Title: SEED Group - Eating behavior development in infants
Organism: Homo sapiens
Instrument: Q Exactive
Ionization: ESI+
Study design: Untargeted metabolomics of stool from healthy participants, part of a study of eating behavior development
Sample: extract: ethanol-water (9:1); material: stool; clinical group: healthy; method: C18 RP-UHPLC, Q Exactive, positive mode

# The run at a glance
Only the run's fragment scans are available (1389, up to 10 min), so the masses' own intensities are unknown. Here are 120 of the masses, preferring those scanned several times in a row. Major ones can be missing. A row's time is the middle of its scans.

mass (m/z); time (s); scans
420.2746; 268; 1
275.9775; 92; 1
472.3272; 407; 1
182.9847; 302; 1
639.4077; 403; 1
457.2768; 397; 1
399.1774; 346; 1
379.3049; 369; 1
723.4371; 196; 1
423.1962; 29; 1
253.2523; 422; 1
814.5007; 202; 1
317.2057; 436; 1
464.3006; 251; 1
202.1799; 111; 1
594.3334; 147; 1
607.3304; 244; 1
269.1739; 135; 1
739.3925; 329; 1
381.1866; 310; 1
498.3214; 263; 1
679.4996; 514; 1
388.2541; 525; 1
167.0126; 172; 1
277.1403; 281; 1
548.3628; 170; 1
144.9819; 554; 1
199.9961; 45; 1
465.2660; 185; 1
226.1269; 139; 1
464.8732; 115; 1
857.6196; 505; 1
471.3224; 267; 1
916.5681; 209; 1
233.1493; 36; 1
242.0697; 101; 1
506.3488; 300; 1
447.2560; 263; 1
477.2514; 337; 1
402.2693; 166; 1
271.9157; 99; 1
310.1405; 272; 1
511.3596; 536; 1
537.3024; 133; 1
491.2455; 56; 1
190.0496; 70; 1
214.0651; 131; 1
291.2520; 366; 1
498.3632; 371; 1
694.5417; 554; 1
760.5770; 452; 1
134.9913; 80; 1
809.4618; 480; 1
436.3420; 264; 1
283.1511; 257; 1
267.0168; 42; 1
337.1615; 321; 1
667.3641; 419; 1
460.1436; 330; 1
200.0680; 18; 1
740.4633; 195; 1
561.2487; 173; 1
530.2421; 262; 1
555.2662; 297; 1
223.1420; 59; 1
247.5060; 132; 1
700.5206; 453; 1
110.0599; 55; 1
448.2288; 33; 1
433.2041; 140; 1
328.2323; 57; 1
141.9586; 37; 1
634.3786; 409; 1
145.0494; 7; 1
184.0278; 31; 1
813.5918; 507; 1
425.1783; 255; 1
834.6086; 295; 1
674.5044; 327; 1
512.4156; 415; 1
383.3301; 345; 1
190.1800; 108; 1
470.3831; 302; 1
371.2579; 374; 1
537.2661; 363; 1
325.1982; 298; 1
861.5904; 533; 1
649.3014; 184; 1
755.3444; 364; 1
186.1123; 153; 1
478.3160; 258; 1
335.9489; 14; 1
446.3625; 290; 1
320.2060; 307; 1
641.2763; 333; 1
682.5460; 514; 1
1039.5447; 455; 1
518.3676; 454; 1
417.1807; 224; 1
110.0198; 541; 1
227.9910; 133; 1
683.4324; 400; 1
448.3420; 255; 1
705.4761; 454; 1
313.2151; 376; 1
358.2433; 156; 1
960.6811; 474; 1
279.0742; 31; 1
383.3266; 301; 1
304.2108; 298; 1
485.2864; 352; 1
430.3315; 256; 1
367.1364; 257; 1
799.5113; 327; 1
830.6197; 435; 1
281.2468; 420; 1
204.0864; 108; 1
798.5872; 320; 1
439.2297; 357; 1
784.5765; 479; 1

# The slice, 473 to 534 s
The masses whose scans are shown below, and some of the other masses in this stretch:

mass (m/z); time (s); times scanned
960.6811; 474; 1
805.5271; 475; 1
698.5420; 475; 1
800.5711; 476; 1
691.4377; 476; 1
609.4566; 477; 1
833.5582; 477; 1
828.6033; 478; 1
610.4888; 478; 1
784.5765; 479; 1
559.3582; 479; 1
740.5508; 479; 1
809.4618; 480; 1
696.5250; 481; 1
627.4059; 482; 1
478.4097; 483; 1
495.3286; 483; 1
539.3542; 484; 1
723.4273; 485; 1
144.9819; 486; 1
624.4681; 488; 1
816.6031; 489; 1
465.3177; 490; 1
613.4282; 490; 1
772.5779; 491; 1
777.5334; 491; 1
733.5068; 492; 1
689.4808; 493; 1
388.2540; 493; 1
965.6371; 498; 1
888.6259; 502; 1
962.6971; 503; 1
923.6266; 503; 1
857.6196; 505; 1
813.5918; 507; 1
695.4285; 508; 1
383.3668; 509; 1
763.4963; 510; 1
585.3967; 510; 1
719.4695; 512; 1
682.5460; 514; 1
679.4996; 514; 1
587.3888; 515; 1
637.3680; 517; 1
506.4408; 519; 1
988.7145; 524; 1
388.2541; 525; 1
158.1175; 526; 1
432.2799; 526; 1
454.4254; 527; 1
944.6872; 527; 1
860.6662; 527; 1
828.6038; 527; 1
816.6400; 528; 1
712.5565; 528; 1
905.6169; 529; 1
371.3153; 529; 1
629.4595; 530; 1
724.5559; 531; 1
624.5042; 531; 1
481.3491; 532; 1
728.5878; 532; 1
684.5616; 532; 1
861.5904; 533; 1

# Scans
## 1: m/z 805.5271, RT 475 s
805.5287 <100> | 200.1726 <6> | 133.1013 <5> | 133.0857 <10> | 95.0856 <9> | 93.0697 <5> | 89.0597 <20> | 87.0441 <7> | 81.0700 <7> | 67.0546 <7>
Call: Ion C40H78NaO14+, likely [M+Na]+ of C40H78O14; structure open. This ion alone may not settle the call.
Annotated peaks:
m/z 67.0546 C5H7+
m/z 81.0700 C6H9+
m/z 87.0441 C4H7O2+
m/z 89.0597 C4H9O2+
m/z 93.0697 C7H9+
m/z 95.0856 C7H11+
m/z 805.5287 C40H78NaO14+ precursor

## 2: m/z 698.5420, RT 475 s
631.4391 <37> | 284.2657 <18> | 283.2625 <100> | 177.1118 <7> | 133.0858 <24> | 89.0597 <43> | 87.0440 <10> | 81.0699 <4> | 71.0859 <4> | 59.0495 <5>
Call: Small ions: 89.0597 C4H9O2+, 87.0440 C4H7O2+, 59.0495 C3H7O+.

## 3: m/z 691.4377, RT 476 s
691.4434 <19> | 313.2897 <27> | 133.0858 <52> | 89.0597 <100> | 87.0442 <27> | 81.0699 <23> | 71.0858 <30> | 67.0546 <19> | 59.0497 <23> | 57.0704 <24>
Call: Candidate ion formulas, none certain: C37H64NaO10+ 0.10. Small ions: 89.0597 C4H9O2+, 87.0442 C4H7O2+, 81.0699 C6H9+, 71.0858 C5H11+, 67.0546 C5H7+, 59.0497 C3H7O+, 57.0704 C4H9+.

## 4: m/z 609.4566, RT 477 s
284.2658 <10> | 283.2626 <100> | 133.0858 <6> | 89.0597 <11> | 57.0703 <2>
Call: [M+H]+ of C32H64O10; probably CCCCCCCCCCCCCCCC(=O)OCCOCCOCCOCCOCCOCCOCCOCCO or a near isomer. Likely class: Fatty Acyls.
Annotated peaks:
m/z 89.0597 C4H9O2+
m/z 283.2626 C18H35O2+

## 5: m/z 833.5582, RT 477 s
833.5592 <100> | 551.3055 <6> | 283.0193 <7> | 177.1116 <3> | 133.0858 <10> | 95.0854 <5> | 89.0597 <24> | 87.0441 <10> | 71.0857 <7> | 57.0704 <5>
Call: Tentative composition C42H82NaO14+. This ion alone may not settle the call.
Annotated peaks:
m/z 57.0704 C4H9+
m/z 71.0857 C5H11+
m/z 87.0441 C4H7O2+
m/z 89.0597 C4H9O2+
m/z 95.0854 C7H11+
m/z 177.1116 C8H17O4+
m/z 833.5592 C42H82NaO14+ precursor

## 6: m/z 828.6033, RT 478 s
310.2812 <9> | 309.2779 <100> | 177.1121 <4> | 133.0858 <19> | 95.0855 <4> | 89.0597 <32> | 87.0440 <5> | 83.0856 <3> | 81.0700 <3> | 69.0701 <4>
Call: [M+NH4]+ of C42H82O14; a weak lead is CCCCCCCCC=CCCCCCCCC(=O)OCCOCCOCCOCCOCCOCCOCCOCCOCCOCCOCCOCCO or something close to it.
Annotated peaks:
m/z 69.0701 C5H9+
m/z 87.0440 C4H7O2+
m/z 89.0597 C4H9O2+
m/z 309.2779 C20H37O2+

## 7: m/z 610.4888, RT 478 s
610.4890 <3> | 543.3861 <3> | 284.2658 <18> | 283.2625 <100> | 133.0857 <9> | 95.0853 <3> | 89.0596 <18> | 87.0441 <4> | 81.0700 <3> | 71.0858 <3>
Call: Tentative composition C32H68NO9+. A better scan would help confirm this.
Candidates for C32H64O9 [M+NH4]+, with the chance of each:
CCCCCCCCCCCCCCCC(=O)OCCOCCOCCOCCOCCOCCOCCOCC 0.31
CCCCCCCCCCCCCCCCCC(=O)OCCOCCOCCOCCOCCOCCOCCO 0.05
something else 0.64
Annotated peaks:
m/z 283.2625 C18H35O2+
m/z 610.4890 C32H68NO9+ precursor

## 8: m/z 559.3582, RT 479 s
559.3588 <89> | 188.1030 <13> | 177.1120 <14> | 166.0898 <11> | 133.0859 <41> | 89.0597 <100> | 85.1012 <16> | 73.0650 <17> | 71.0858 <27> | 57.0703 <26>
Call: Small ions: 89.0597 C4H9O2+, 85.1012 C6H13+, 73.0650 C4H9O+, 71.0858 C5H11+, 57.0703 C4H9+.

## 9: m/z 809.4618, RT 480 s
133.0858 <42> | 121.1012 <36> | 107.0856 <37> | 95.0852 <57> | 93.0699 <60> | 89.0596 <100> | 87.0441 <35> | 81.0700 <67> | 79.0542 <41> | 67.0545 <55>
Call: Small ions: 121.1012 C9H13+, 107.0856 C8H11+, 95.0852 C7H11+, 93.0699 C7H9+, 89.0596 C4H9O2+, 87.0441 C4H7O2+, 81.0700 C6H9+, 79.0542 C6H7+, 67.0545 C5H7+.

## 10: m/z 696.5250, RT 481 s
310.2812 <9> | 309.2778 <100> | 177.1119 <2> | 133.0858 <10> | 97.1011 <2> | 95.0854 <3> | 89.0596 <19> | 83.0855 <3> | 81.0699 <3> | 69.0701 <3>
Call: [M+NH4]+ of C36H70O11; a weak lead is CCCCCCCCC=CCCCCCCCC(=O)OCCOCCOCCOCCOCCOCCOCCOCCOCCO or something close to it.
Annotated peaks:
m/z 89.0596 C4H9O2+
m/z 309.2778 C20H37O2+

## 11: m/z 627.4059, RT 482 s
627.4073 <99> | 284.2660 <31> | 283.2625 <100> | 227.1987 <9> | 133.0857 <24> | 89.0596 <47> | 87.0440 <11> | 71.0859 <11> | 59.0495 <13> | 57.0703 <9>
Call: Tentative composition C32H60NaO10+.
Candidates for C32H60O10 [M+Na]+, with the chance of each:
Tween 80, CCCCCCCCC=CCCCCCCCC(=O)OCCOCC(OCCO)C1OCC(OCCO)C1OCCO 0.14
CCCCCCCCC=CCCCCCCCC(=O)OCCOCCOCCOCCOCCOCCOCC(=O)O (in silico) 0.03
something else 0.83
Annotated peaks:
m/z 57.0703 C4H9+
m/z 59.0495 C3H7O+
m/z 71.0859 C5H11+
m/z 87.0440 C4H7O2+
m/z 89.0596 C4H9O2+
m/z 283.2625 C18H35O2+
m/z 627.4073 C32H60NaO10+ precursor

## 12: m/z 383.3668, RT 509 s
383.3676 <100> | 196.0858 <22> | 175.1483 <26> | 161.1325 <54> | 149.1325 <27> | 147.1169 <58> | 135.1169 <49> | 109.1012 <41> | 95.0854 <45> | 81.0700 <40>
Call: The ion is C28H47+. Likely class: Steroids and steroid derivatives.
Candidates, with the chance of each:
Campesterol, CC(C)C(C)CCC(C)C1CCC2C3CC=C4CC(O)CCC4(C)C3CCC12C as [M+H-H2O]+ 0.26
6alpha-hydroxycampestanol, CC(C)C(C)CCC(C)C1CCC2C3CC(O)C4CC(O)CCC4(C)C3CCC12C as [M+H-2H2O]+ 0.04
something else 0.70
Annotated peaks:
m/z 81.0700 C6H9+
m/z 95.0854 C7H11+
m/z 109.1012 C8H13+
m/z 135.1169 C10H15+
m/z 147.1169 C11H15+
m/z 149.1325 C11H17+
m/z 161.1325 C12H17+
m/z 175.1483 C13H19+
m/z 383.3676 C28H47+ precursor

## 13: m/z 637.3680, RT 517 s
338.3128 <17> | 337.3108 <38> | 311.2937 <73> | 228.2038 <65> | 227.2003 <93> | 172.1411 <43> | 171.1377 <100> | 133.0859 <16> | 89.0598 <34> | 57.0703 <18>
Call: Candidate ion formulas, none certain: C33H53N2O10+ 0.09. Small ions: 171.1377 C10H19O2+, 89.0598 C4H9O2+, 57.0703 C4H9+.

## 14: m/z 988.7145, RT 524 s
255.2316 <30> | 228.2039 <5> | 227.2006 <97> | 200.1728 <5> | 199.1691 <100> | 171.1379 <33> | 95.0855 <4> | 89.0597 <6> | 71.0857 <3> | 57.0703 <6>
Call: Ion C50H102NO17+, likely [M+NH4]+ of C50H98O17; structure open.
Candidates for C50H98O17 [M+NH4]+, with the chance of each:
CCCCCCCCCCCC(=O)OCCOCCOCCOCCOCCOCCOCCOCCOCCOCCOCCOCCOCCOCCOC(=O)CCCCCCCCC (in silico) 0.16
something else 0.84
Annotated peaks:
m/z 57.0703 C4H9+
m/z 89.0597 C4H9O2+
m/z 171.1379 C10H19O2+
m/z 199.1691 C12H23O2+
m/z 227.2006 C14H27O2+
m/z 255.2316 C16H31O2+

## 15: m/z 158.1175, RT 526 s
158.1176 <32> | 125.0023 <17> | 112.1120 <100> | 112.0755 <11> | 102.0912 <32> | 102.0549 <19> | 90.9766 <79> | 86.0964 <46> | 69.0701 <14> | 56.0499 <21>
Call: Ion C8H16NO2+, likely [M+H]+ of C8H15NO2; structure open.
Candidates for C8H15NO2 [M+H]+, with the chance of each:
2-(ethenylamino)-4-methylpentanoic acid, C=CNC(CC(C)C)C(=O)O 0.07
2-methyl-4-(2-methylpropyl)-1,3-oxazolidin-5-one, CC(C)CC1NC(C)OC1=O 0.07
something else 0.86
Annotated peaks:
m/z 56.0499 C3H6N+
m/z 69.0701 C5H9+
m/z 86.0964 C5H12N+
m/z 102.0549 C4H8NO2+
m/z 102.0912 C5H12NO+
m/z 112.0755 C6H10NO+
m/z 112.1120 C7H14N+
m/z 158.1176 C8H16NO2+ precursor

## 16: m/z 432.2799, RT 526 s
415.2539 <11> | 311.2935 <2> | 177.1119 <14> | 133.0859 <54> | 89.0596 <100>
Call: [M+NH4]+ of C18H38O10, probably Nonaethylene glycol, OCCOCCOCCOCCOCCOCCOCCOCCOCCO.
Candidates for C18H38O10 [M+NH4]+, with the chance of each:
Nonaethylene glycol, OCCOCCOCCOCCOCCOCCOCCOCCOCCO 0.87
something else 0.13
Annotated peaks:
m/z 89.0596 C4H9O2+ (*CCOCCO)
m/z 177.1119 C8H17O4+ (*CCOCCOCCOCCO)
m/z 415.2539 C18H39O10+

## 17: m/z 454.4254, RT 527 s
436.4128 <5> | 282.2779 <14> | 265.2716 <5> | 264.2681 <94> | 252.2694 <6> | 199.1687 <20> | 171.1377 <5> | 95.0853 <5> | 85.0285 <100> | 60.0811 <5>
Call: ceramide; Cer 28:1;O2; C28H55NO3; [M+H]+. Only the total of carbons and double bonds is known.
Annotated peaks:
m/z 85.0285 C4H5O2+
m/z 95.0853 C7H11+
m/z 171.1377 C10H19O2+
m/z 199.1687 C12H23O2+
m/z 252.2694 C17H34N+
m/z 264.2681 C18H34N+
m/z 282.2779 C18H36NO+

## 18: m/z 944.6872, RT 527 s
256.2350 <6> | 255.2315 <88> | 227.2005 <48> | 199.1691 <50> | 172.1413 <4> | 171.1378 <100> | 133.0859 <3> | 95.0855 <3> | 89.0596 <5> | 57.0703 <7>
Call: Ion C48H98NO16+, likely [M+NH4]+ of C48H94O16; structure open.
Candidates for C48H94O16 [M+NH4]+, with the chance of each:
CCCCCCCCCCCCCC(=O)OCCOCCOCCOCCOCCOCCOCCOCCOCCOCCOCCOCCOCCOC(=O)CCCCCCC (in silico) 0.11
CCCCCCCCCCCC(=O)OCCOCCOCCOCCOCCOCCOCCOCCOCCOCCOCCOCCOCCOC(=O)CCCCCCCCC (in silico) 0.10
something else 0.79
Annotated peaks:
m/z 57.0703 C4H9+
m/z 89.0596 C4H9O2+
m/z 171.1378 C10H19O2+
m/z 199.1691 C12H23O2+
m/z 227.2005 C14H27O2+
m/z 255.2315 C16H31O2+

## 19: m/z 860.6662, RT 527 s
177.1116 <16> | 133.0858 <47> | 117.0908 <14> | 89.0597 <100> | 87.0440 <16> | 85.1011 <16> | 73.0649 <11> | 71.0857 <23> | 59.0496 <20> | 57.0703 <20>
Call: Tentative composition C44H94NO14+.
Candidates for C44H90O14 [M+NH4]+, with the chance of each:
CCCCCCCCCCCCCCCCCCOCCOCCOCCOCCOCCOCCOCCOCCOCCOCCOCCOCCOCCO 0.29
something else 0.71
Annotated peaks:
m/z 57.0703 C4H9+
m/z 59.0496 C3H7O+
m/z 71.0857 C5H11+
m/z 73.0649 C4H9O+
m/z 85.1011 C6H13+
m/z 87.0440 C4H7O2+
m/z 89.0597 C4H9O2+
m/z 117.0908 C6H13O2+
m/z 177.1116 C8H17O4+

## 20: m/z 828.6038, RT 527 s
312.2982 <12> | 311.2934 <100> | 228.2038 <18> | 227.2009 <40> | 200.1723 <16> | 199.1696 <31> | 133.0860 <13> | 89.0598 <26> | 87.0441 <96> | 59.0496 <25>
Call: [M+NH4]+ of C42H82O14; a weak lead is CCCCCCCCCCCCCCCCCC(=O)OCCOCCOCCOCCOCCOCCOCCOCCOCCOCCOCCOC(C)=O or something close to it.
Annotated peaks:
m/z 59.0496 C3H7O+
m/z 87.0441 C4H7O2+
m/z 89.0598 C4H9O2+
m/z 199.1696 C12H23O2+
m/z 227.2009 C14H27O2+
m/z 311.2934 C20H39O2+

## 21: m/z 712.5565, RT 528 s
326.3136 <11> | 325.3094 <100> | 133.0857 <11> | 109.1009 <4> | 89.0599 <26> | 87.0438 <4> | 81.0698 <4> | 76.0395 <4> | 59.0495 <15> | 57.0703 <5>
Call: Tentative composition C37H78NO11+.
Candidates for C37H74O11 [M+NH4]+, with the chance of each:
CCCCCCCCCCCCCCCCCCC(=O)OCCOCCOCCOCCOCCOCCOCCOCCOCCO 0.44
something else 0.56
Annotated peaks:
m/z 57.0703 C4H9+
m/z 59.0495 C3H7O+
m/z 325.3094 C21H41O2+

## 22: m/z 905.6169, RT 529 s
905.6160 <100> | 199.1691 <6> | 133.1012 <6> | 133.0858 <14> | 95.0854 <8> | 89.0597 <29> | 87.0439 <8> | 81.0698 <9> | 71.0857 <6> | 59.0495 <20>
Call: Ion C46H90NaO15+, likely [M+Na]+ of C46H90O15; structure open. This ion alone may not settle the call.
Annotated peaks:
m/z 59.0495 C3H7O+
m/z 71.0857 C5H11+
m/z 81.0698 C6H9+
m/z 87.0439 C4H7O2+
m/z 89.0597 C4H9O2+
m/z 95.0854 C7H11+
m/z 199.1691 C12H23O2+
m/z 905.6160 C46H90NaO15+ precursor

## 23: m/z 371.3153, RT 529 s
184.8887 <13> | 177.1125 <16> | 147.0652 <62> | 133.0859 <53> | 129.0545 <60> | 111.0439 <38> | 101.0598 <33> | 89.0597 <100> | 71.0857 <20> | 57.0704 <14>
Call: [M+H]+ of C22H42O4, probably Di(2-ethylhexyl) adipate, CCCCC(CC)COC(=O)CCCCC(=O)OCC(CC)CCCC.
Candidates for C22H42O4 [M+H]+, with the chance of each:
Di(2-ethylhexyl) adipate, CCCCC(CC)COC(=O)CCCCC(=O)OCC(CC)CCCC 0.85
something else 0.15
Annotated peaks:
m/z 57.0704 C4H9+ (*CCCC)
m/z 71.0857 C5H11+
m/z 101.0598 C5H9O2+
m/z 111.0439 C6H7O2+
m/z 129.0545 C6H9O3+
m/z 147.0652 C6H11O4+

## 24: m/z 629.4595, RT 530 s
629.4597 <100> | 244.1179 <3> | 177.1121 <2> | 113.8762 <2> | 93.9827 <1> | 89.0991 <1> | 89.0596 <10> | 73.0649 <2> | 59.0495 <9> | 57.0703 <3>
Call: [M+Na]+ of C33H66O9; a weak lead is CCCCCCCCCCCCCCCCCC(=O)OCCOCCOCCOCCOCCOCCOCCOC or something close to it. This ion alone may not settle the call.
Annotated peaks:
m/z 57.0703 C4H9+
m/z 59.0495 C3H7O+
m/z 73.0649 C4H9O+
m/z 629.4597 C33H66NaO9+ precursor

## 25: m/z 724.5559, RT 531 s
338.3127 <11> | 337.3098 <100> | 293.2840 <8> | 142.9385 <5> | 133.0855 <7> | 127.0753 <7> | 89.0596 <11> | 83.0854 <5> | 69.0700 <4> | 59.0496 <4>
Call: Tentative composition C38H78NO11+. A better scan would help confirm this.
Candidates for C38H74O11 [M+NH4]+, with the chance of each:
CCCCCCCCCCCC(=O)OCCOCCOCCOCCOCCOCCOCCOCCOC(=O)CCCCCCCCC 0.31
CCCCCCCCCCCCCC(=O)OCCOCCOCCOCCOCCOCCOCCOCCOC(=O)CCCCCCC (in silico) 0.04
something else 0.65
Annotated peaks:
m/z 59.0496 C3H7O+
m/z 83.0854 C6H11+
m/z 127.0753 C7H11O2+
m/z 293.2840 C20H37O+
m/z 337.3098 C22H41O2+

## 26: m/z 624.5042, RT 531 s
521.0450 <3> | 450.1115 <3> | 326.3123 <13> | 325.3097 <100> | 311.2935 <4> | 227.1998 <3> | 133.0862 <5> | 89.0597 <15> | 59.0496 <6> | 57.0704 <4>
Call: Appears at about the same time as scan 24, and together they fit one molecule, C33H66O9, as [M+Na]+ there and [M+NH4]+ here. That would make the ion C33H70NO9+.
Candidates for C33H66O9 [M+NH4]+, with the chance of each:
CCCCCCCCCCCCCCCCCCC(=O)OCCOCCOCCOCCOCCOCCOCCO (in silico) 0.15
something else 0.85
Annotated peaks:
m/z 59.0496 C3H7O+
m/z 325.3097 C21H41O2+

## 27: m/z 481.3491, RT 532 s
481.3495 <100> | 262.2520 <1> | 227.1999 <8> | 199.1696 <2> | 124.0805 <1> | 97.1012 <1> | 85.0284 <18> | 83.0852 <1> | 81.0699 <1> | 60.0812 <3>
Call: Ion C26H50NaO6+, likely [M+Na]+ of C26H50O6; structure open. This ion alone may not settle the call.
Annotated peaks:
m/z 81.0699 C6H9+
m/z 83.0852 C6H11+
m/z 85.0284 C4H5O2+
m/z 97.1012 C7H13+
m/z 199.1696 C12H23O2+
m/z 227.1999 C14H27O2+
m/z 481.3495 C26H50NaO6+ precursor

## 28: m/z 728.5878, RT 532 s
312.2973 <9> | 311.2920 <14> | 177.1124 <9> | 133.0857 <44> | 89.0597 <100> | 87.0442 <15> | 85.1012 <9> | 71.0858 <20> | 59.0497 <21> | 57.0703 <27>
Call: [M+NH4]+ of C38H78O11; a weak lead is CCCCCCCCCCCCCCCCCCOCCOCCOCCOCCOCCOCCOCCOCCOCCOCCO or something close to it.
Annotated peaks:
m/z 57.0703 C4H9+
m/z 59.0497 C3H7O+
m/z 71.0858 C5H11+
m/z 85.1012 C6H13+
m/z 87.0442 C4H7O2+

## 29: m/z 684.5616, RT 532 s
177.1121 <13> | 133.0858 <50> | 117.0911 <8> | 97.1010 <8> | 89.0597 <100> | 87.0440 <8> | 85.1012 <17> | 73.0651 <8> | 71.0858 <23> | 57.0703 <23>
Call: [M+NH4]+ of C36H74O10; a weak lead is CCCCCCCCCCCCCCCCCCOCCOCCOCCOCCOCCOCCOCCOCCOCCO or something close to it. Likely class: Organooxygen compounds.
Annotated peaks:
m/z 57.0703 C4H9+
m/z 71.0858 C5H11+
m/z 73.0651 C4H9O+
m/z 85.1012 C6H13+
m/z 87.0440 C4H7O2+
m/z 97.1010 C7H13+
m/z 117.0911 C6H13O2+

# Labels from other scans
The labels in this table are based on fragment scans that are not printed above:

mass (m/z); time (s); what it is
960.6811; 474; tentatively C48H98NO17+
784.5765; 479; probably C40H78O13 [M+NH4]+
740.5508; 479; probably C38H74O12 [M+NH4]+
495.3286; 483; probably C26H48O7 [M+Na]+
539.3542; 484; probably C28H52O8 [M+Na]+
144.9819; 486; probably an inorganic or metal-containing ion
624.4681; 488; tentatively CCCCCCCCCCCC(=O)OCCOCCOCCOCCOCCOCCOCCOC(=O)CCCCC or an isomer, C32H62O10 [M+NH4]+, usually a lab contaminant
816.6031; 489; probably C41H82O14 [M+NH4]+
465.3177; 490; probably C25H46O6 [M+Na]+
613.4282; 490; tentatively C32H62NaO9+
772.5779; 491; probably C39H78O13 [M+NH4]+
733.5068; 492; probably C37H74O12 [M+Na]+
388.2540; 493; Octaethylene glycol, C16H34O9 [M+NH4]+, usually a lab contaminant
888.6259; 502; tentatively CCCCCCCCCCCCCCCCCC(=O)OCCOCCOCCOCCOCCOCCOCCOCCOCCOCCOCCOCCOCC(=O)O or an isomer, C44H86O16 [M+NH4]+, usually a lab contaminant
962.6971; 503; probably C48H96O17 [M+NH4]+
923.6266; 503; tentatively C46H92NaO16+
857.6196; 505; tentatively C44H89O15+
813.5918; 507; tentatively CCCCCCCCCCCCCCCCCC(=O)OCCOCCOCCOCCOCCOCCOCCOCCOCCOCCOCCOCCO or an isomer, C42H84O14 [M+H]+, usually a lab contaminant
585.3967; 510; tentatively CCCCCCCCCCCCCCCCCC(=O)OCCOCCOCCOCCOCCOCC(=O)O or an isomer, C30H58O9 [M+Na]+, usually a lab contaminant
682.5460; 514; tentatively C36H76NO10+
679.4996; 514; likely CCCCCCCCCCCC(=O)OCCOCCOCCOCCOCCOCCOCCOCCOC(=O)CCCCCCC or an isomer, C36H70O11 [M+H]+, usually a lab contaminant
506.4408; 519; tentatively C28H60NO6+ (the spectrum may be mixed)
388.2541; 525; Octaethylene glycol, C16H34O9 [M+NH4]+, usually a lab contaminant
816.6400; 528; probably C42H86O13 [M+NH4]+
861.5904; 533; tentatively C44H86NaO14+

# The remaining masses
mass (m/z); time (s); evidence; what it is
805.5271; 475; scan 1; probably C40H78O14 [M+Na]+
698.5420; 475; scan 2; unknown
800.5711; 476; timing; probably [M+NH4]+ of the molecule that gives 805.5271 (C40H78O14)
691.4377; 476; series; probably a PEG-type polymer or detergent, one of a series with steps of C2H4O
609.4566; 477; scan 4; likely CCCCCCCCCCCCCCCC(=O)OCCOCCOCCOCCOCCOCCOCCOCCO or an isomer, C32H64O10 [M+H]+, usually a lab contaminant
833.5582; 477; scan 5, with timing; probably [M+Na]+ of the molecule that gives 828.6033 (C42H82O14), usually a lab contaminant
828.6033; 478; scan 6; tentatively CCCCCCCCC=CCCCCCCCC(=O)OCCOCCOCCOCCOCCOCCOCCOCCOCCOCCOCCOCCO or an isomer, C42H82O14 [M+NH4]+, usually a lab contaminant
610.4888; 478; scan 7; tentatively C32H68NO9+
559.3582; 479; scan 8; unknown
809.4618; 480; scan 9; unknown
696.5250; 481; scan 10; tentatively CCCCCCCCC=CCCCCCCCC(=O)OCCOCCOCCOCCOCCOCCOCCOCCOCCO or an isomer, C36H70O11 [M+NH4]+, usually a lab contaminant
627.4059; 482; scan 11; tentatively C32H60NaO10+
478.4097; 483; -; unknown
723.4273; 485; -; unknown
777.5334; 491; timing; probably [M+Na]+ of the molecule that gives 772.5779 (C39H78O13)
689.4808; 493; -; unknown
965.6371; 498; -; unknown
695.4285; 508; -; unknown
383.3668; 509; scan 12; C28H47+
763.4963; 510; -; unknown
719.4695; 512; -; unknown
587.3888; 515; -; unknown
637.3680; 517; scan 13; unknown
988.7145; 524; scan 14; probably C50H98O17 [M+NH4]+
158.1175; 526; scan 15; probably C8H15NO2 [M+H]+
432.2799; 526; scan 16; likely Nonaethylene glycol, C18H38O10 [M+NH4]+, usually a lab contaminant
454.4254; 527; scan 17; Cer 28:1;O2, C28H55NO3 [M+H]+
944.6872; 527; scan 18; probably C48H94O16 [M+NH4]+
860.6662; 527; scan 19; tentatively C44H94NO14+
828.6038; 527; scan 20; tentatively CCCCCCCCCCCCCCCCCC(=O)OCCOCCOCCOCCOCCOCCOCCOCCOCCOCCOCCOC(C)=O or an isomer, C42H82O14 [M+NH4]+, usually a lab contaminant
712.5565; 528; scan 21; tentatively C37H78NO11+
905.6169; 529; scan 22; probably C46H90O15 [M+Na]+
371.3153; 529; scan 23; likely Di(2-ethylhexyl) adipate, C22H42O4 [M+H]+, usually a lab contaminant
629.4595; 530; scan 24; tentatively CCCCCCCCCCCCCCCCCC(=O)OCCOCCOCCOCCOCCOCCOCCOC or an isomer, C33H66O9 [M+Na]+, usually a lab contaminant
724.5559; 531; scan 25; tentatively C38H78NO11+
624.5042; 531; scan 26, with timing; probably [M+NH4]+ of the molecule that gives 629.4595 (C33H66O9), usually a lab contaminant
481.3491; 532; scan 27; probably C26H50O6 [M+Na]+
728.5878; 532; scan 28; tentatively CCCCCCCCCCCCCCCCCCOCCOCCOCCOCCOCCOCCOCCOCCOCCOCCO or an isomer, C38H78O11 [M+NH4]+, usually a lab contaminant
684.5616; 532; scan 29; tentatively CCCCCCCCCCCCCCCCCCOCCOCCOCCOCCOCCOCCOCCOCCOCCO or an isomer, C36H74O10 [M+NH4]+, usually a lab contaminant

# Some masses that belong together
- At 475 s, 2 masses probably come from one molecule, C40H78O14: 805.5271 [M+Na]+ and 800.5711 [M+NH4]+.
- At 478 s, 2 masses probably come from one molecule, tentatively CCCCCCCCC=CCCCCCCCC(=O)OCCOCCOCCOCCOCCOCCOCCOCCOCCOCCOCCOCCO or an isomer (C42H82O14), usually a lab contaminant: 828.6033 [M+NH4]+ and 833.5582 [M+Na]+.
- At 491 s, 2 masses probably come from one molecule, C39H78O13: 772.5779 [M+NH4]+ and 777.5334 [M+Na]+.
- At 530 s, 2 masses probably come from one molecule, tentatively CCCCCCCCCCCCCCCCCC(=O)OCCOCCOCCOCCOCCOCCOCCOC or an isomer (C33H66O9), usually a lab contaminant: 629.4595 [M+Na]+ and 624.5042 [M+NH4]+.